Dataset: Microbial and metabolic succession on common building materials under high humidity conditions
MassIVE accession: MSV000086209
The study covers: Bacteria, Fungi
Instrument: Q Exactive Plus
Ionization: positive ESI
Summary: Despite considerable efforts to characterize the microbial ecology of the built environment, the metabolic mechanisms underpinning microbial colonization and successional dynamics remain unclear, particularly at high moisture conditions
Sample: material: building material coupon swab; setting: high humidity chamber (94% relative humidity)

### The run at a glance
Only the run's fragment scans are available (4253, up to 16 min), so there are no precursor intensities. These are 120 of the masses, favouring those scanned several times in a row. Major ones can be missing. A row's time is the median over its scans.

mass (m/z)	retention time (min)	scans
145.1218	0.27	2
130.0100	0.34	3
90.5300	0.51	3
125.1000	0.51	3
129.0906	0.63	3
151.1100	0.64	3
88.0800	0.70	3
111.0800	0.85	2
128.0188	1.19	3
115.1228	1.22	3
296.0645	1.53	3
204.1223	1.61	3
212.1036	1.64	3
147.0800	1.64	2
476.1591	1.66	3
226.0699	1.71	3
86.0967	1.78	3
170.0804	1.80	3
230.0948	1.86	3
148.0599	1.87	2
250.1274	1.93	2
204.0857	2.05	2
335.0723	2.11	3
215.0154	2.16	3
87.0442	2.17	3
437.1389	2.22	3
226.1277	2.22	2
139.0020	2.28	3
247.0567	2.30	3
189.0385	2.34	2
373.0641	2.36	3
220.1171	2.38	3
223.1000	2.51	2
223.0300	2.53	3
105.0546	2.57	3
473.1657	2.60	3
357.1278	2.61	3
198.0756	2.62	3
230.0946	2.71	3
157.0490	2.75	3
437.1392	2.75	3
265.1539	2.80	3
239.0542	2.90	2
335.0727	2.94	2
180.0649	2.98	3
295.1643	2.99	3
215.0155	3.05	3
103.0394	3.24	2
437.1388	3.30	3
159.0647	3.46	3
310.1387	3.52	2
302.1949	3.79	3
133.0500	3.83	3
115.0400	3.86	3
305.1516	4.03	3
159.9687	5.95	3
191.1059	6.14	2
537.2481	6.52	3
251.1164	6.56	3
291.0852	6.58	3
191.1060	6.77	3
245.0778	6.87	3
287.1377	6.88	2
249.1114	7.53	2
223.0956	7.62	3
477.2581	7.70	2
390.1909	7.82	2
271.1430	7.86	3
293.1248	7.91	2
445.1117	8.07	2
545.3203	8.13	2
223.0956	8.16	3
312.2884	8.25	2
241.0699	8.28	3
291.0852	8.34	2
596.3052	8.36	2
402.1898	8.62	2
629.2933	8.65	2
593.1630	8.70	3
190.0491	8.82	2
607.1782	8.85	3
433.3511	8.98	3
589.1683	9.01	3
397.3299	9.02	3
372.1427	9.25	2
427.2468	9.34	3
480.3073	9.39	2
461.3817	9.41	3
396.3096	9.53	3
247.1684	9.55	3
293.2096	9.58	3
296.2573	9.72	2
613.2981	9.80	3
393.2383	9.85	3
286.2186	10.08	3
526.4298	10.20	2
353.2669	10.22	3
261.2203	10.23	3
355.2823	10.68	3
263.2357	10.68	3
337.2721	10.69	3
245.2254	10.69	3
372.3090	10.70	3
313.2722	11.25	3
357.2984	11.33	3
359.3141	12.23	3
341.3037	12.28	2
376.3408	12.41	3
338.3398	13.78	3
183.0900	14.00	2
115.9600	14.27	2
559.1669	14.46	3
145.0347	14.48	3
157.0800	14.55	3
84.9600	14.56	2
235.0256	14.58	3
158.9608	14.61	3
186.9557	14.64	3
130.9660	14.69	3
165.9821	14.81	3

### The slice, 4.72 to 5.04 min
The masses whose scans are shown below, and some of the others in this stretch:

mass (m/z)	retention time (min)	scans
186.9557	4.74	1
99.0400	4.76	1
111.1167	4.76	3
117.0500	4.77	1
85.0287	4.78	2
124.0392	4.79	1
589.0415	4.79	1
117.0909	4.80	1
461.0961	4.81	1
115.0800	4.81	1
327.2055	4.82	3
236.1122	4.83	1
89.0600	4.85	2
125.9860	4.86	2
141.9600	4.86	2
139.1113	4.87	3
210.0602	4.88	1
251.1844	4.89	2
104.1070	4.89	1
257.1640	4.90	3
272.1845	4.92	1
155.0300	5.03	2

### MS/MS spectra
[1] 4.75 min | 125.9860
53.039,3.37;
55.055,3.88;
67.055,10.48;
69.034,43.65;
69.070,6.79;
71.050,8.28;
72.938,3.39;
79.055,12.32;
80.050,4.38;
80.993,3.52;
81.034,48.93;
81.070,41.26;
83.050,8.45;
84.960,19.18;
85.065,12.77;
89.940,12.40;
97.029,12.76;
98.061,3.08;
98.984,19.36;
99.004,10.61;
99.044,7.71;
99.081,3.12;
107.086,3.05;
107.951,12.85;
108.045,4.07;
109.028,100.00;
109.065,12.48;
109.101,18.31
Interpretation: Unknown.

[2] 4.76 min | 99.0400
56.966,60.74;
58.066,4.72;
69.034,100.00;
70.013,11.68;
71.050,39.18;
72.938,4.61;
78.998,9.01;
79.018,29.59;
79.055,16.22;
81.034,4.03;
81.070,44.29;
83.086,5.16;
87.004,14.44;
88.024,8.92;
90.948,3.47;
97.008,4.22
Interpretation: Unknown.

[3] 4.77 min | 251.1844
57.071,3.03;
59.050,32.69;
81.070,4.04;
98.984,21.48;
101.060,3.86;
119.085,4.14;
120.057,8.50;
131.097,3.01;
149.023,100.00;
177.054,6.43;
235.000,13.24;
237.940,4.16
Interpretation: Tentative composition C12H27O5+. This spectrum alone may not be enough to confirm it. Much of the strong signal is not assigned to this ion.

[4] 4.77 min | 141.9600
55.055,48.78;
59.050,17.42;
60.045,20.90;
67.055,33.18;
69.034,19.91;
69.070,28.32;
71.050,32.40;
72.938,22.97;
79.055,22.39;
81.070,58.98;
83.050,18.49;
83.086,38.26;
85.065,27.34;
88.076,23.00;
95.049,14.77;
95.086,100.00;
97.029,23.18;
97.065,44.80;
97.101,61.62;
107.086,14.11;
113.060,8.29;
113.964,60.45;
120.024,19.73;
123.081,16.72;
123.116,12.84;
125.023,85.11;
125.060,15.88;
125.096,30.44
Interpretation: Unassigned.

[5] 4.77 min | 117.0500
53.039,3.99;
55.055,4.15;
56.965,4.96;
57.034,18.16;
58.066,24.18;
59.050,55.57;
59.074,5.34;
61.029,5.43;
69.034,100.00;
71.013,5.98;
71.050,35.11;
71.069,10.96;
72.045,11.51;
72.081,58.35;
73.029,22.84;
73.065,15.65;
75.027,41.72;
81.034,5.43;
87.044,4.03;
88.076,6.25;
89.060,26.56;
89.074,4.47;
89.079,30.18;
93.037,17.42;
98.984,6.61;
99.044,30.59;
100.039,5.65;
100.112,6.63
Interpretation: Unknown.

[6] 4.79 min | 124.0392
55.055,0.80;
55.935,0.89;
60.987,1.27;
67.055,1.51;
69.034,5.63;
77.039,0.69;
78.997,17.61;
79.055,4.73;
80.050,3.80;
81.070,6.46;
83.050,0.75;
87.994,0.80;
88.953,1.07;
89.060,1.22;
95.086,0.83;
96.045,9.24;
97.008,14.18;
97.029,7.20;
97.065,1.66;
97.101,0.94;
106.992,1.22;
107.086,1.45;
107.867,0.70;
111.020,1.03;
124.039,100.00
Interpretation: Tentative composition C6H6NO2+. This spectrum alone may not be enough to confirm it.

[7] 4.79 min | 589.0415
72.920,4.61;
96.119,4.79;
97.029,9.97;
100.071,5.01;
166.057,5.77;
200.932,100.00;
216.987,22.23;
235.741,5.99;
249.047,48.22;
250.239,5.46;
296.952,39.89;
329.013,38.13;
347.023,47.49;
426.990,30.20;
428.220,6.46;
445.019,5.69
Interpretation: [M+Na]+ of C15H24N2O17P2; a weak lead is Uridine diphosphate glucose, O=c1nc(O)ccn1C1OC(COP(=O)(O)OP(=O)(O)OC2OC(CO)C(O)C(O)C2O)C(O)C1O or something close to it.

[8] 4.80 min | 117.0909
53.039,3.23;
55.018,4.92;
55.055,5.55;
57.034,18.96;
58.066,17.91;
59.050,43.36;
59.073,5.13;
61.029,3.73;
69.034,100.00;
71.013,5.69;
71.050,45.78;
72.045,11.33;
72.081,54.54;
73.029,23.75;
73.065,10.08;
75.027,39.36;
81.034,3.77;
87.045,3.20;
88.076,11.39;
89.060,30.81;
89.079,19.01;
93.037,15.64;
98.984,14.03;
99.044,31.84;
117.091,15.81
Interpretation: Likely formula C6H12O2 ([M+H]+, ion C6H13O2+). (p = 0.82).
Fragment ions: 55.018 C3H3O+; 55.055 C4H7+; 57.034 C3H5O+; 59.050 C3H7O+; 69.034 C4H5O+; 71.050 C4H7O+; 73.029 C3H5O2+; 73.065 C4H9O+; 89.060 C4H9O2+; 117.091 C6H13O2+ (precursor)

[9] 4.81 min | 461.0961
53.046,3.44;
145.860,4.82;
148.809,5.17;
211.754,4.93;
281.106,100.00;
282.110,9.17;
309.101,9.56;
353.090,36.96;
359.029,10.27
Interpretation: Ranked ion formulas (unconfirmed): C16H21N4O10S+, score 0.44; C24H17N2O8+, score 0.38.

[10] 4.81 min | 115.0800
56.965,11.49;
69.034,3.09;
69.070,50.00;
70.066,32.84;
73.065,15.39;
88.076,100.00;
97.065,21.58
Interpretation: Unassigned.

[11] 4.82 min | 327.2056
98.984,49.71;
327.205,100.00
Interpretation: Tentative composition C20H27N2O2+.

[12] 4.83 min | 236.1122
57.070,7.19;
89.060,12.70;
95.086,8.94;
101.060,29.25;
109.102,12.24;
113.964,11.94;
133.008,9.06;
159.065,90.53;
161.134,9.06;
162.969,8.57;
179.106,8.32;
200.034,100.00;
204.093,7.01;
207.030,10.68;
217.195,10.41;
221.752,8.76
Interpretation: Tentative composition C9H18NO6+. (p = 0.76).
Fragment ions: 57.070 C4H9+; 89.060 C4H9O2+; 95.086 C7H11+; 101.060 C5H9O2+; 109.102 C8H13+; 159.065 C7H11O4+

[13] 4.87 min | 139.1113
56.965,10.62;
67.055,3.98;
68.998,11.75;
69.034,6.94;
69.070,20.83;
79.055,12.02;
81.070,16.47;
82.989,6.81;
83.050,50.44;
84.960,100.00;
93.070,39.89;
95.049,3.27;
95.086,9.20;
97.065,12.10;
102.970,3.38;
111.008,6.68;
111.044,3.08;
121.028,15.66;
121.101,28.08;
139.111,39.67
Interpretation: Ion formula C9H15O+; adduct and structure open. (p = 1.00).
Fragment ions: 69.034 C4H5O+; 69.070 C5H9+; 79.055 C6H7+; 81.070 C6H9+; 83.050 C5H7O+; 93.070 C7H9+; 95.086 C7H11+; 97.065 C6H9O+; 121.101 C9H13+; 139.111 C9H15O+ (precursor)
Ranked candidates for C9H14O [M+H]+: Trans,cis-2,6-Nonadienal, CCC=CCCC=CC=O: 0.14; 7-methyloct-6-en-1-yn-3-ol, C#CC(O)CCC=C(C)C: 0.05; CC(C)C1C=CC(=O)CC1: 0.05; other: 0.76

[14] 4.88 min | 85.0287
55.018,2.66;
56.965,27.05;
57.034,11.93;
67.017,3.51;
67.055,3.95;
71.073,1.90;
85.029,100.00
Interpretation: Neutral losses: CO to 57.034. Low-mass fragments fit 57.034 C3H5O+, 55.018 C3H3O+.

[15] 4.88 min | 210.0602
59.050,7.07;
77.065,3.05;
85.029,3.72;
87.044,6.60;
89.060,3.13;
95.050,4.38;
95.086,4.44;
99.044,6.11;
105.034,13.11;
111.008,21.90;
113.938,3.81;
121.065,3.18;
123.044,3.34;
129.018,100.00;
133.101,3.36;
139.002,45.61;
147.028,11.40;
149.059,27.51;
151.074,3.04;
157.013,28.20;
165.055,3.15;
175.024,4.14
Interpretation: [M+NH4]+ of C6H8O7, probably Citric acid, O=C(O)CC(O)(CC(=O)O)C(=O)O. (p = 0.83). Likely class: Carboxylic acids and derivatives.
Fragment ions: 59.050 C3H7O+; 87.044 C4H7O2+; 99.044 C5H7O2+; 111.008 C5H3O3+; 129.018 C5H5O4+; 147.028 C5H7O5+; 157.013 C6H5O5+; 175.024 C6H7O6+
Ranked candidates for C6H8O7 [M+NH4]+: Citric acid, O=C(O)CC(O)(CC(=O)O)C(=O)O: 0.83; other: 0.17

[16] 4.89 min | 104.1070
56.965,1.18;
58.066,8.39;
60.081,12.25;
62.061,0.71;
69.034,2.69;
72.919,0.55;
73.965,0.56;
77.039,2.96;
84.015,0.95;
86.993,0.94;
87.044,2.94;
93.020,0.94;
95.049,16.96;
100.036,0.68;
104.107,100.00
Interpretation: Tentative composition C5H14NO+.

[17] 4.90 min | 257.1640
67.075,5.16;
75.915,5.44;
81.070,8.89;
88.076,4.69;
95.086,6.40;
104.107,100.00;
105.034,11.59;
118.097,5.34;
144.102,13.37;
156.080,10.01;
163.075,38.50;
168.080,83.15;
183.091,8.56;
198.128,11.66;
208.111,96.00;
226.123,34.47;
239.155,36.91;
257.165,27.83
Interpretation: Tentatively Chanoclavine-I, CNC1Cc2c[nH]c3cccc(c23)C1C=C(C)CO (C16H20N2O, [M+H]+). (p = 0.55). Likely class: Ergoline and derivatives.
Fragment ions: 81.070 C6H9+; 88.076 C4H10NO+; 95.086 C7H11+; 104.107 C5H14NO+; 105.034 C7H5O+; 156.080 C11H10N+; 168.080 C12H10N+; 183.091 C12H11N2+; 198.128 C14H16N+; 208.111 C15H14N+; 226.123 C15H16NO+; 239.155 C16H19N2+; 257.165 C16H21N2O+ (precursor)
Ranked candidates for C16H20N2O [M+H]+: Chanoclavine-I, CNC1Cc2c[nH]c3cccc(c23)C1C=C(C)CO: 0.55; Paliclavine, C=C(C)C(O)C1c2cccc3[nH]cc(c23)CC1NC: 0.17; Fumigaclavine B, CC1CN(C)C2Cc3c[nH]c4cccc(c34)C2C1O: 0.09; other: 0.19

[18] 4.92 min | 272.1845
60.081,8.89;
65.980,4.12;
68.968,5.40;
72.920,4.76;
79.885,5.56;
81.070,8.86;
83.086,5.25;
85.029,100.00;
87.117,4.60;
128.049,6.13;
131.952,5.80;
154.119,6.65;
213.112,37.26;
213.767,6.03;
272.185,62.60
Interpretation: Fragments are those of a acylcarnitine. Mass fits CAR 7:1, C14H25NO4, as [M+H]+.
Fragment ions: 60.081 C3H10N+; 81.070 C6H9+; 83.086 C6H11+; 85.029 C4H5O2+; 87.117 C6H15+; 128.049 C9H6N+; 213.112 C11H17O4+; 272.185 C14H26NO4+ (precursor)

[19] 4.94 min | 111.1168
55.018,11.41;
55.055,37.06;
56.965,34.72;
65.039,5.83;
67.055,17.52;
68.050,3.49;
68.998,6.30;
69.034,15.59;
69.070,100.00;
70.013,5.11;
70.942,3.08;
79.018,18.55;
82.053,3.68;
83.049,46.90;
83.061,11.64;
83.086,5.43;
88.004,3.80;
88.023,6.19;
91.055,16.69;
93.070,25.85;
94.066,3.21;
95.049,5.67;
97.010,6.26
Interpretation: Tentative composition C8H15+.

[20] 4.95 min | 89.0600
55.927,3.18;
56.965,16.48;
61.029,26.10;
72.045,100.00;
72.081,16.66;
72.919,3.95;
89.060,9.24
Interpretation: Neutral losses: C2H4 to 61.029. Low-mass fragments fit 61.029 C2H5O2+.

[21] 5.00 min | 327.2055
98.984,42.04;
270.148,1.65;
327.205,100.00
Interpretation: Tentative composition C20H27N2O2+.

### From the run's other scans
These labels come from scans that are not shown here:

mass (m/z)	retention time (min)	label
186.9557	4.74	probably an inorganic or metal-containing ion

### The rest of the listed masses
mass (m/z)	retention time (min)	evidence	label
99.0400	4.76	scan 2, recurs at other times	not assigned (perhaps background, or a peak's tail)
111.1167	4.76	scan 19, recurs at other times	tentatively C8H15+ (perhaps background, or a peak's tail)
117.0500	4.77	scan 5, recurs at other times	not assigned (perhaps background, or a peak's tail)
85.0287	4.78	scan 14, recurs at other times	not assigned (perhaps background, or a peak's tail)
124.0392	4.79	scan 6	tentatively C6H6NO2+
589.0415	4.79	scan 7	tentatively Uridine diphosphate glucose or an isomer, C15H24N2O17P2 [M+Na]+
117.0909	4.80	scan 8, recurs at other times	probably C6H12O2 [M+H]+ (perhaps background, or a peak's tail)
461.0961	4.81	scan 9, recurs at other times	not assigned (perhaps background, or a peak's tail)
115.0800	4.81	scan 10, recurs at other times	not assigned (perhaps background, or a peak's tail)
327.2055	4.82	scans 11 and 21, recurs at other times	tentatively C20H27N2O2+ (perhaps background, or a peak's tail)
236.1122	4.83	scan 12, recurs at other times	tentatively C9H18NO6+ (perhaps background, or a peak's tail)
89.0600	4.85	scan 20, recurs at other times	not assigned (perhaps background, or a peak's tail)
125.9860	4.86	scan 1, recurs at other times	not assigned (perhaps background, or a peak's tail)
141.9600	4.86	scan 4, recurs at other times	not assigned (perhaps background, or a peak's tail)
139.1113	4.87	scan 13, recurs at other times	C9H15O+ (perhaps background, or a peak's tail)
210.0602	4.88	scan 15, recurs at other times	likely Citric acid, C6H8O7 [M+NH4]+ (perhaps background, or a peak's tail)
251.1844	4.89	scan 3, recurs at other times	tentatively C12H27O5+ (the spectrum may be mixed) (perhaps background, or a peak's tail)
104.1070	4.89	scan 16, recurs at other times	tentatively C5H14NO+ (perhaps background, or a peak's tail)
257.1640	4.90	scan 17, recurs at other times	tentatively Chanoclavine-I, C16H20N2O [M+H]+ (perhaps background, or a peak's tail)
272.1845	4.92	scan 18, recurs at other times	CAR 7:1, C14H25NO4 [M+H]+ (perhaps background, or a peak's tail)
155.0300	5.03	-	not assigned